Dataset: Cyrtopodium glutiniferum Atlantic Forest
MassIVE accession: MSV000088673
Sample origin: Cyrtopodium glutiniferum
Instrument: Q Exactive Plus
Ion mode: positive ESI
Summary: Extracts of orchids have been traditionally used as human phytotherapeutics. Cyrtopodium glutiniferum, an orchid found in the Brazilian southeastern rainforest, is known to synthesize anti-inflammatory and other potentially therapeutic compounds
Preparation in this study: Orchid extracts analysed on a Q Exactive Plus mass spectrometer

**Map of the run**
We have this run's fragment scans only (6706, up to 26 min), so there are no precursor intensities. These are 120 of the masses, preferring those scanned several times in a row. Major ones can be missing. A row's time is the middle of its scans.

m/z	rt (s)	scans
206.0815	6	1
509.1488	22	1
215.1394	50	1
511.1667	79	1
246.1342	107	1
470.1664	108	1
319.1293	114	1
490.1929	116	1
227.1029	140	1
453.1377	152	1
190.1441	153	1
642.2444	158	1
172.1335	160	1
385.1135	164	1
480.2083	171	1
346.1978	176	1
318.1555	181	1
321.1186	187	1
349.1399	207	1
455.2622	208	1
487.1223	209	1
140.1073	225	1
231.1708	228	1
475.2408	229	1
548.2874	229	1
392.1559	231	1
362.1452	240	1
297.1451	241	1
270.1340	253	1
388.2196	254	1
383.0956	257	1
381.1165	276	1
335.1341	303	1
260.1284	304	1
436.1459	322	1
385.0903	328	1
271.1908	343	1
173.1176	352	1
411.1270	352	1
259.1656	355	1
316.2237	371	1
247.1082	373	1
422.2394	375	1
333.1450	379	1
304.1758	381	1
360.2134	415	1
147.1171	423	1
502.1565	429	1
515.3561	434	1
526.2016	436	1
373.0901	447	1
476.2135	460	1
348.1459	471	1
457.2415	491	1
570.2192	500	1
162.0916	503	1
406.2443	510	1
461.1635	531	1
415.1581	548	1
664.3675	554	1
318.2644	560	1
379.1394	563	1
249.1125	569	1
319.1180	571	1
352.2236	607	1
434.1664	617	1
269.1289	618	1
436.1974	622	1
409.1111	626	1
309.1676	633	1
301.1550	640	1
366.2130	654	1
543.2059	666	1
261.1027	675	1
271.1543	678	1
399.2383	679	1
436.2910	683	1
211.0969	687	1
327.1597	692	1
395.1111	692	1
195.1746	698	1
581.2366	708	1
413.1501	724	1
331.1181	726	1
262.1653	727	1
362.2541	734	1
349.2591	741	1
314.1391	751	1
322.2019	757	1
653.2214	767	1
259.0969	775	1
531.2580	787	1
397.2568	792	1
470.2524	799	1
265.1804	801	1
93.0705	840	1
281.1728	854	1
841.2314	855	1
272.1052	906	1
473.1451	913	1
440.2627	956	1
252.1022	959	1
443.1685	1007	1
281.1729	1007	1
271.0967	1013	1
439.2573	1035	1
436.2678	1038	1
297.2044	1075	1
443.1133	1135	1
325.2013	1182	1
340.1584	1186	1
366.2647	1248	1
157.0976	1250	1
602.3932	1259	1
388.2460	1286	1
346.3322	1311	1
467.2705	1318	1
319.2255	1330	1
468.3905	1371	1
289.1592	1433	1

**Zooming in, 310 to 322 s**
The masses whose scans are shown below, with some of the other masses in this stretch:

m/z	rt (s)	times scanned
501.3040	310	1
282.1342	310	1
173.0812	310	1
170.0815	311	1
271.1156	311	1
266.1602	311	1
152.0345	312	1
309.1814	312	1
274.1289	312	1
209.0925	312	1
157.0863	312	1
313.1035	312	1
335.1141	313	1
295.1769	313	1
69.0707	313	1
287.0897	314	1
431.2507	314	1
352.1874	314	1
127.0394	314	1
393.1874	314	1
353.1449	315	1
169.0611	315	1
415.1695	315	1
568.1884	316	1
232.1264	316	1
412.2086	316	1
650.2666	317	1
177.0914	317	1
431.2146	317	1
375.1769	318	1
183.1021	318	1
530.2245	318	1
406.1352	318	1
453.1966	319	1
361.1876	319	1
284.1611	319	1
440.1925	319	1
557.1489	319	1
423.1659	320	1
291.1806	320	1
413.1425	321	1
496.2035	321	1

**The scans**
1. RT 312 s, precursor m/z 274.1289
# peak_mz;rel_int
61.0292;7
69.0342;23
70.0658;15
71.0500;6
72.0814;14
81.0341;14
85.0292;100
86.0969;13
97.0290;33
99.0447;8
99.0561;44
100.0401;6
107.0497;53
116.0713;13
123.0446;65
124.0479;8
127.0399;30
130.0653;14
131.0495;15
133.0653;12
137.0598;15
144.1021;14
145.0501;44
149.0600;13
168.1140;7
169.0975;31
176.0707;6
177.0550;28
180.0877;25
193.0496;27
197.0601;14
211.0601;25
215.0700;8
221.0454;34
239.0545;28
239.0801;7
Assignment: Composition C12H20NO6+; not identified further. Estimated probability 1.00.
Peak assignments: 61.0292 C2H5O2+ | 69.0342 C4H5O+ | 71.0500 C4H7O+ | 81.0341 C5H5O+ | 85.0292 C4H5O2+ | 97.0290 C5H5O2+ | 99.0447 C5H7O2+ | 107.0497 C7H7O+ | 123.0446 C7H7O2+ | 127.0399 C6H7O3+ | 131.0495 C9H7O+ | 133.0653 C9H9O+ | 137.0598 C8H9O2+ | 145.0501 C6H9O4+ | 149.0600 C9H9O2+ | 176.0707 C10H10NO2+ | 177.0550 C10H9O3+ | 180.0877 C6H14NO5+ (loss of C6H6O) | 193.0496 C10H9O4+

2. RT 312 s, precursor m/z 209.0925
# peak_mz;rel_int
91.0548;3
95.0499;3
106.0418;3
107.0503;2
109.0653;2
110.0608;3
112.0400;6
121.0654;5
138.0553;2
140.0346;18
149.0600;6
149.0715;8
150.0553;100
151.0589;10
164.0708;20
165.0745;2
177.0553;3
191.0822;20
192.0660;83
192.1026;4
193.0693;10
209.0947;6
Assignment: Composition C10H13N2O3+; not identified further. Estimated probability 0.99.
Peak assignments: 112.0400 C5H6NO2+ (loss of C5H7NO) | 121.0654 C8H9O+ (loss of C2H4N2O2) | 140.0346 C6H6NO3+ (loss of C4H7N) | 149.0600 C9H9O2+ (loss of CH4N2O) | 149.0715 C8H9N2O+ (loss of C2H4O2) | 150.0553 C8H8NO2+ (loss of C2H5NO) | 164.0708 C9H10NO2+ (loss of CH3NO) | 191.0822 C10H11N2O2+ (loss of H2O) | 192.0660 C10H10NO3+ (loss of NH3) | 209.0947 C10H13N2O3+ (precursor)

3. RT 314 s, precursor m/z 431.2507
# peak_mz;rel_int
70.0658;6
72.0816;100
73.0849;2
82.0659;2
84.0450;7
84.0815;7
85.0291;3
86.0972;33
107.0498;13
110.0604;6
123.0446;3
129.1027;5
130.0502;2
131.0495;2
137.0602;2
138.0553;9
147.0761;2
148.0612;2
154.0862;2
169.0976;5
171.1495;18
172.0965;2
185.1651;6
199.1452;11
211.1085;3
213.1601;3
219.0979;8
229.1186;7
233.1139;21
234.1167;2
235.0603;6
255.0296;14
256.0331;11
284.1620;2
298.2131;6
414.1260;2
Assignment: C19H35N4O7+; most likely C19H34N4O7 as [M+H]+. No structure assigned. Estimated probability 0.76.
Peak assignments: 70.0658 C4H8N+ | 72.0816 C4H10N+ | 84.0450 C4H6NO+ | 84.0815 C5H10N+ | 86.0972 C5H12N+ | 107.0498 C7H7O+ | 110.0604 C6H8NO+ | 129.1027 C6H13N2O+ | 138.0553 C7H8NO2+ | 169.0976 C8H13N2O2+ | 171.1495 C9H19N2O+ | 185.1651 C10H21N2O+ | 199.1452 C10H19N2O2+ | 219.0979 C8H15N2O5+ | 229.1186 C10H17N2O4+ | 233.1139 C9H17N2O5+ | 298.2131 C15H28N3O3+

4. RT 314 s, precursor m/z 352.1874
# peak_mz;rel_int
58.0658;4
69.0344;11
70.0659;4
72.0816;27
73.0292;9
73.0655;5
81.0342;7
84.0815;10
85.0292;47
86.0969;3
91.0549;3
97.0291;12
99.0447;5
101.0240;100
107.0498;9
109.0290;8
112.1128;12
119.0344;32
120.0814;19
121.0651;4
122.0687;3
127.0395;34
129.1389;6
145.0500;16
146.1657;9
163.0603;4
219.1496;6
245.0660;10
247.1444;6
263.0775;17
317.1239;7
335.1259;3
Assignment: Level 4: C17H25N3O5 | [M+H]+.
Peak assignments: 69.0344 C4H5O+ | 72.0816 C4H10N+ | 73.0292 C3H5O2+ | 73.0655 C4H9O+ | 81.0342 C5H5O+ | 84.0815 C5H10N+ | 85.0292 C4H5O2+ | 97.0291 C5H5O2+ | 99.0447 C5H7O2+ | 101.0240 C4H5O3+ | 107.0498 C7H7O+ | 109.0290 C6H5O2+ | 112.1128 C7H14N+ | 119.0344 C4H7O4+ | 120.0814 C8H10N+ | 127.0395 C6H7O3+ | 129.1389 C7H17N2+ | 145.0500 C6H9O4+ | 146.1657 C7H20N3+ | 163.0603 C6H11O5+ | 219.1496 C13H19N2O+

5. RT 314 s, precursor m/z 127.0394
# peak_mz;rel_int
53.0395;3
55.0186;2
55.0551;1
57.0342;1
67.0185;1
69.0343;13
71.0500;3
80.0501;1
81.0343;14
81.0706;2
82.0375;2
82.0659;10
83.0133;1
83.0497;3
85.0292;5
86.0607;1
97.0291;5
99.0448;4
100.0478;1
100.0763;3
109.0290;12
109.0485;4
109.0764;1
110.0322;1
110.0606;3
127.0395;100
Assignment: Composition C6H7O3+; not identified further. Estimated probability 0.98.
Peak assignments: 53.0395 C4H5+ (loss of C2H2O3) | 55.0186 C3H3O+ (loss of C3H4O2) | 57.0342 C3H5O+ (loss of C3H2O2) | 67.0185 C4H3O+ (loss of C2H4O2) | 69.0343 C4H5O+ (loss of C2H2O2) | 71.0500 C4H7O+ (loss of C2O2) | 81.0343 C5H5O+ (loss of CH2O2) | 83.0133 C4H3O2+ (loss of C2H4O) | 83.0497 C5H7O+ (loss of CO2) | 85.0292 C4H5O2+ (loss of C2H2O) | 97.0291 C5H5O2+ (loss of CH2O) | 99.0448 C5H7O2+ (loss of CO) | 109.0290 C6H5O2+ (loss of H2O) | 127.0395 C6H7O3+ (precursor)

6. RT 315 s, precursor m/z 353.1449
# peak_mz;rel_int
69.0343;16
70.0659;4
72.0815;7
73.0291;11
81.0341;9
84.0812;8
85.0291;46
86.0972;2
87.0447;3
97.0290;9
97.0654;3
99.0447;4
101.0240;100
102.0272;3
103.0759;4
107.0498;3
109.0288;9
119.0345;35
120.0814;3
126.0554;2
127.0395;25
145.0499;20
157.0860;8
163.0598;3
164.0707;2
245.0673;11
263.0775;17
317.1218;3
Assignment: C14H25O10+; most likely C14H24O10 as [M+H]+. No structure assigned. Estimated probability 0.98. Likely class: Saccharolipids.
Peak assignments: 69.0343 C4H5O+ | 73.0291 C3H5O2+ | 81.0341 C5H5O+ | 85.0291 C4H5O2+ | 97.0290 C5H5O2+ | 101.0240 C4H5O3+ | 109.0288 C6H5O2+ | 119.0345 C4H7O4+ | 127.0395 C6H7O3+ | 145.0499 C6H9O4+ | 157.0860 C8H13O3+ | 263.0775 C10H15O8+ (loss of C4H10O2)

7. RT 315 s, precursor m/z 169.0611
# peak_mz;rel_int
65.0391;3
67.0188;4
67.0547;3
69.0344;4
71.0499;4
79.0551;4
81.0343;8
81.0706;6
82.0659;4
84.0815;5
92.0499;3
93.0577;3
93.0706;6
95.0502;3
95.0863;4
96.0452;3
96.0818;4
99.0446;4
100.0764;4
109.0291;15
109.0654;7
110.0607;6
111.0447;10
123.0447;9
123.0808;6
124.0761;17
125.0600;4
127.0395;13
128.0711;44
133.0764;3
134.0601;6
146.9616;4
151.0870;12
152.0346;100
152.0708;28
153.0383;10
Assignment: Composition C7H9N2O3+; not identified further. Estimated probability 0.97.
Peak assignments: 81.0343 C5H5O+ (loss of C2H4N2O2) | 81.0706 C6H9+ (loss of CN2O3) | 109.0291 C6H5O2+ (loss of CH4N2O) | 110.0607 C6H8NO+ (loss of CHNO2) | 111.0447 C6H7O2+ (loss of CH2N2O) | 127.0395 C6H7O3+ (loss of CH2N2) | 152.0346 C7H6NO3+ (loss of NH3)

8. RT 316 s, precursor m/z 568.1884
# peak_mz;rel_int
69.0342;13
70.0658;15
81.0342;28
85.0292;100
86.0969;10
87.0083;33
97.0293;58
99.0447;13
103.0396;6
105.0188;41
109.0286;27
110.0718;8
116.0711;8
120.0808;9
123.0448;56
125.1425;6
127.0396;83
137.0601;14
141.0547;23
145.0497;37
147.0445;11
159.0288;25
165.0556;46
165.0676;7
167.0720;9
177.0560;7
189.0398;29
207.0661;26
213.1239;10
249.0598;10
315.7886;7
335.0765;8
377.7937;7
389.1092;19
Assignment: C22H34NO16+; most likely C22H30O16 as [M+NH4]+. No structure assigned. Estimated probability 0.98. Likely class: Organooxygen compounds.
Peak assignments: 69.0342 C4H5O+ | 81.0342 C5H5O+ | 85.0292 C4H5O2+ | 87.0083 C3H3O3+ | 97.0293 C5H5O2+ | 99.0447 C5H7O2+ | 103.0396 C4H7O3+ | 105.0188 C3H5O4+ | 109.0286 C6H5O2+ | 123.0448 C7H7O2+ | 127.0396 C6H7O3+ | 137.0601 C8H9O2+ | 141.0547 C7H9O3+ | 145.0497 C6H9O4+ | 147.0445 C9H7O2+ | 159.0288 C6H7O5+ | 165.0556 C9H9O3+ | 167.0720 C9H11O3+ | 177.0560 C10H9O3+ | 189.0398 C7H9O6+ | 207.0661 C11H11O4+ | 389.1092 C16H21O11+

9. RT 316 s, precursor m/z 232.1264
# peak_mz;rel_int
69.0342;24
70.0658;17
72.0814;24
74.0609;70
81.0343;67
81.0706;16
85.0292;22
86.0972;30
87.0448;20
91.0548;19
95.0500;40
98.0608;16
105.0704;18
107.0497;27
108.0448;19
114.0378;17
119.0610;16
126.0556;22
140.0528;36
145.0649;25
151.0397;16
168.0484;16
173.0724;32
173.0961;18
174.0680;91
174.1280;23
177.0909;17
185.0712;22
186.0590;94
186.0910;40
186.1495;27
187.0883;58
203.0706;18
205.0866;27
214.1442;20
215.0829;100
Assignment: Small ions: 74.0609 C3H8NO+, 72.0814 C4H10N+. No formula scored well. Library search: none.

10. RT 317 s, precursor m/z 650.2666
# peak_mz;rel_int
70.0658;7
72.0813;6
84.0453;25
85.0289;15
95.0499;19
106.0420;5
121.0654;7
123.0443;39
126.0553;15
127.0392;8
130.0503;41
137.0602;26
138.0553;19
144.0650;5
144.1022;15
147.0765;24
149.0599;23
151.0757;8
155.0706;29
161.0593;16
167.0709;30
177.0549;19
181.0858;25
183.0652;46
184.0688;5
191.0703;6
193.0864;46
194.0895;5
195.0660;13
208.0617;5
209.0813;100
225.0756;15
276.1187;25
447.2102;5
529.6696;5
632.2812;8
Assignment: Composition C28H44NO16+; not identified further. Estimated probability 1.00.
Peak assignments: 85.0289 C4H5O2+ | 95.0499 C6H7O+ | 121.0654 C8H9O+ | 123.0443 C7H7O2+ | 127.0392 C6H7O3+ | 137.0602 C8H9O2+ | 149.0599 C9H9O2+ | 151.0757 C9H11O2+ | 155.0706 C8H11O3+ | 167.0709 C9H11O3+ | 177.0549 C10H9O3+ | 183.0652 C9H11O4+ | 191.0703 C11H11O3+ | 193.0864 C11H13O3+ | 195.0660 C10H11O4+ | 208.0617 C10H10NO4+ | 209.0813 C11H13O4+ | 447.2102 C17H35O13+

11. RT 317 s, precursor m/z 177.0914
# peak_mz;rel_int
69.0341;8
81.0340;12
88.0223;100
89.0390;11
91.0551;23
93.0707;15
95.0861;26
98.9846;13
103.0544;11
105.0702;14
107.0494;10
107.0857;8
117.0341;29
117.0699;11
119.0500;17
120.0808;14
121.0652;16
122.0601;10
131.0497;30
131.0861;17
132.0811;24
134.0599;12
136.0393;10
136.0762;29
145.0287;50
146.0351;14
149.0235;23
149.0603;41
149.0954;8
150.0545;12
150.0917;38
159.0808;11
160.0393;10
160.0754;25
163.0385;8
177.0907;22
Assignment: Neutral losses: H2O to 159.0808, C2H4 to 149.0603, CH2O2 to 131.0861, C2H6O to 131.0497. Small ions: 159.0808 C11H11O+, 136.0762 C8H10NO+, 132.0811 C9H10N+, 131.0861 C10H11+, 121.0652 C8H9O+, 107.0857 C8H11+, 107.0494 C7H7O+, 105.0702 C8H9+, 103.0544 C8H7+, 95.0861 C7H11+, 93.0707 C7H9+, 91.0551 C7H7+, 89.0390 C7H5+, 81.0340 C5H5O+, 69.0341 C4H5O+. No formula scored well. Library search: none.

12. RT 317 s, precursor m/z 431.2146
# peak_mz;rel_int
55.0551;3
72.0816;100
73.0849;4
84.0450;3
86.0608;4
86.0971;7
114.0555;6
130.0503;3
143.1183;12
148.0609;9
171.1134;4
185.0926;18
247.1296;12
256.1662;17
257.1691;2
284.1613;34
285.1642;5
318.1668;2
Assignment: C18H31N4O8+; most likely C18H30N4O8 as [M+H]+. No structure assigned. Estimated probability 1.00. Likely class: Carboxylic acids and derivatives.
Peak assignments: 72.0816 C4H10N+ | 86.0971 C5H12N+ | 114.0555 C5H8NO2+ | 143.1183 C7H15N2O+ | 148.0609 C5H10NO4+ | 185.0926 C8H13N2O3+ | 247.1296 C10H19N2O5+ | 256.1662 C12H22N3O3+ | 284.1613 C13H22N3O4+
Structure candidates for C18H30N4O8 [M+H]+, most likely first: 0.19 CC(=O)NC(C)C(=O)NC(C)C(=O)NC(C(=O)NC(CCC(=O)O)C(=O)O)C(C)C (in silico) | 0.81 not listed

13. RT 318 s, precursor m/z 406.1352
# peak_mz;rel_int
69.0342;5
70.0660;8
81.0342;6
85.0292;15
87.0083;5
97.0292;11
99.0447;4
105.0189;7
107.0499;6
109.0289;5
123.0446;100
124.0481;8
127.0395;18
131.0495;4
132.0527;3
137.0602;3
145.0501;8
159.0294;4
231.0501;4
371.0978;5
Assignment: Composition C16H24NO11+; not identified further. Estimated probability 1.00.
Peak assignments: 69.0342 C4H5O+ | 81.0342 C5H5O+ | 85.0292 C4H5O2+ | 87.0083 C3H3O3+ | 97.0292 C5H5O2+ | 99.0447 C5H7O2+ | 105.0189 C3H5O4+ | 107.0499 C7H7O+ | 109.0289 C6H5O2+ | 123.0446 C7H7O2+ | 127.0395 C6H7O3+ | 131.0495 C9H7O+ | 145.0501 C6H9O4+ | 159.0294 C6H7O5+

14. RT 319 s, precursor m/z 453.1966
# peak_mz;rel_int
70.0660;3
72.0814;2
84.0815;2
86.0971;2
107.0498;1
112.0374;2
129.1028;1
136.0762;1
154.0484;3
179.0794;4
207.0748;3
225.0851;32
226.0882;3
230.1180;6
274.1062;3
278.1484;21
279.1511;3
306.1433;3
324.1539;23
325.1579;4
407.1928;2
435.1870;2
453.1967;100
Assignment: Elutes with scan 12, and together they fit one molecule, C18H30N4O8, as [M+H]+ there and [M+Na]+ here. The ion is then C18H30N4NaO8+.
Peak assignments: 70.0660 C4H8N+ | 72.0814 C4H10N+ | 84.0815 C5H10N+ | 86.0971 C5H12N+ | 112.0374 C3H7NNaO2+ | 136.0762 C8H10NO+ | 154.0484 C5H9NNaO3+ | 207.0748 C8H12N2NaO3+ | 230.1180 C14H16NO2+ | 274.1062 C13H17NNaO4+ | 278.1484 C12H21N3NaO3+ | 306.1433 C13H21N3NaO4+ | 324.1539 C13H23N3NaO5+ | 407.1928 C17H28N4NaO6+ (loss of CH2O2) | 435.1870 C18H28N4NaO7+ (loss of H2O) | 453.1967 C18H30N4NaO8+ (precursor)

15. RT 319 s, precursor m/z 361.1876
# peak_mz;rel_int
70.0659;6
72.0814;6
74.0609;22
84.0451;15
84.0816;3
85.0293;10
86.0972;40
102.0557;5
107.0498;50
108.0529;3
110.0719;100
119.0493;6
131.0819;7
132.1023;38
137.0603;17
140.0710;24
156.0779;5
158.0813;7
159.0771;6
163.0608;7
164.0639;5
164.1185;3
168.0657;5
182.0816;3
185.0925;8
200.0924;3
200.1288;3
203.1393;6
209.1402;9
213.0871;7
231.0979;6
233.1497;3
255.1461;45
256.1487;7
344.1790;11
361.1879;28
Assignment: C18H25N4O4+; most likely C18H24N4O4 as [M+H]+. No structure assigned. Estimated probability 0.92. Likely class: Carboxylic acids and derivatives.
Peak assignments: 70.0659 C4H8N+ | 72.0814 C4H10N+ | 74.0609 C3H8NO+ | 84.0451 C4H6NO+ | 85.0293 C4H5O2+ | 86.0972 C5H12N+ | 102.0557 C4H8NO2+ | 107.0498 C7H7O+ | 110.0719 C5H8N3+ | 119.0493 C8H7O+ | 131.0819 C5H11N2O2+ | 132.1023 C6H14NO2+ | 137.0603 C8H9O2+ | 140.0710 C7H10NO2+ | 156.0779 C6H10N3O2+ | 158.0813 C7H12NO3+ | 159.0771 C6H11N2O3+ | 168.0657 C8H10NO3+ | 185.0925 C8H13N2O3+ | 203.1393 C9H19N2O3+ | 209.1402 C10H17N4O+ | 213.0871 C9H13N2O4+ | 255.1461 C11H19N4O3+ | 361.1879 C18H25N4O4+ (precursor)

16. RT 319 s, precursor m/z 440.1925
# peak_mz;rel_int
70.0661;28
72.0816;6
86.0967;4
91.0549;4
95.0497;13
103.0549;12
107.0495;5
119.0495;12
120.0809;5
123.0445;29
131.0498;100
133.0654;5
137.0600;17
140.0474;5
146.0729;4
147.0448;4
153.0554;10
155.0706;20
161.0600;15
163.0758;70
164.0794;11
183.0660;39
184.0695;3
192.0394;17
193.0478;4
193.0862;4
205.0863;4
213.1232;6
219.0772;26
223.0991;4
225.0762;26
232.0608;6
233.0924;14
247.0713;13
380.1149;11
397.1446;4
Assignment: Composition C21H30NO9+; not identified further. Estimated probability 0.99.
Peak assignments: 95.0497 C6H7O+ | 103.0549 C8H7+ | 107.0495 C7H7O+ | 119.0495 C8H7O+ | 123.0445 C7H7O2+ | 131.0498 C9H7O+ | 133.0654 C9H9O+ | 137.0600 C8H9O2+ | 153.0554 C8H9O3+ | 155.0706 C8H11O3+ | 161.0600 C10H9O2+ | 163.0758 C10H11O2+ | 183.0660 C9H11O4+ | 193.0862 C11H13O3+ | 205.0863 C12H13O3+ | 225.0762 C11H13O5+ | 232.0608 C12H10NO4+

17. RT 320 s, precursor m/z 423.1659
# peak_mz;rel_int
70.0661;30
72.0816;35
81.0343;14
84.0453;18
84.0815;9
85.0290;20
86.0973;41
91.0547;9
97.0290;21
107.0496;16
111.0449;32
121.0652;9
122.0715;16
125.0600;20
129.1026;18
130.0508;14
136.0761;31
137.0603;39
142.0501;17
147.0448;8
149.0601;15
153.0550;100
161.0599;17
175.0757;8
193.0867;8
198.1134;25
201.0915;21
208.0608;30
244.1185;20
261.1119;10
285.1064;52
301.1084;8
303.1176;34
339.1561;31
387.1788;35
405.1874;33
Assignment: Small ions: 153.0550 C8H9O3+, 142.0501 C6H8NO3+, 136.0761 C8H10NO+, 130.0508 C5H8NO3+, 129.1026 C6H13N2O+, 125.0600 C7H9O2+, 122.0715 C6H8N3+, 121.0652 C8H9O+, 111.0449 C6H7O2+, 107.0496 C7H7O+, 97.0290 C5H5O2+, 91.0547 C7H7+, 86.0973 C5H12N+, 85.0290 C4H5O2+, 84.0815 C5H10N+, 84.0453 C4H6NO+, 81.0343 C5H5O+, 72.0816 C4H10N+. No formula scored well. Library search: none.

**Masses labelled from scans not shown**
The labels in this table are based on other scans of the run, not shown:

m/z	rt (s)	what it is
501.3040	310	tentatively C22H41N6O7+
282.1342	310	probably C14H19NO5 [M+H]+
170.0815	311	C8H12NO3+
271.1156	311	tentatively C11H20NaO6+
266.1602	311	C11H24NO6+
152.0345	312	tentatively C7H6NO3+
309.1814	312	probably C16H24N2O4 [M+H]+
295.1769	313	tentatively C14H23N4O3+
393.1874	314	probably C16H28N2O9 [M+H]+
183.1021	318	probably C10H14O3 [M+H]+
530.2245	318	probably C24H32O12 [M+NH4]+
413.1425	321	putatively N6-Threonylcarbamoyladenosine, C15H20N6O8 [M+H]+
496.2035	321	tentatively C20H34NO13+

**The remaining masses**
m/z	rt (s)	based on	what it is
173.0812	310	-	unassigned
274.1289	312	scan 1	C12H20NO6+
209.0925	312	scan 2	C10H13N2O3+
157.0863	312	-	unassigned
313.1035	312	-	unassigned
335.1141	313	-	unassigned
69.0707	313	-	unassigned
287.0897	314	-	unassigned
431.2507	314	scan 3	probably C19H34N4O7 [M+H]+
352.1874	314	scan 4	probably C17H25N3O5 [M+H]+
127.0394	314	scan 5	C6H7O3+
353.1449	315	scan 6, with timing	probably C14H24O10 [M+H]+, though it may just be [M+2Na-H]+ of the molecule that gives 309.1814 (C16H24N2O4)
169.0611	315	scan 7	C7H9N2O3+
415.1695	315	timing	probably [M+Na]+ of the molecule that gives 393.1874 (C16H28N2O9)
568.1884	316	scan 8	probably C22H30O16 [M+NH4]+
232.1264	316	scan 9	unassigned
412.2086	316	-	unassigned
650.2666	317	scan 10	C28H44NO16+
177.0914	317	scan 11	unassigned
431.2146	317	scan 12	probably C18H30N4O8 [M+H]+
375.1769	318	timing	probably [M+H-H2O]+ of the molecule that gives 393.1874 (C16H28N2O9)
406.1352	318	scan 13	C16H24NO11+
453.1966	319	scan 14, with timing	probably [M+Na]+ of the molecule that gives 431.2146 (C18H30N4O8)
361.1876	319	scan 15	probably C18H24N4O4 [M+H]+
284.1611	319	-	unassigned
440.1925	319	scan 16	C21H30NO9+
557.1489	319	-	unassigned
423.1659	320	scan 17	unassigned
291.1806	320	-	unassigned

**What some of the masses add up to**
- At 314 s, 3 masses probably come from one molecule, C16H28N2O9: 393.1874 [M+H]+, 415.1695 [M+Na]+ and 375.1769 [M+H-H2O]+.
- At 317 s, 2 masses probably come from one molecule, C18H30N4O8: 431.2146 [M+H]+ and 453.1966 [M+Na]+.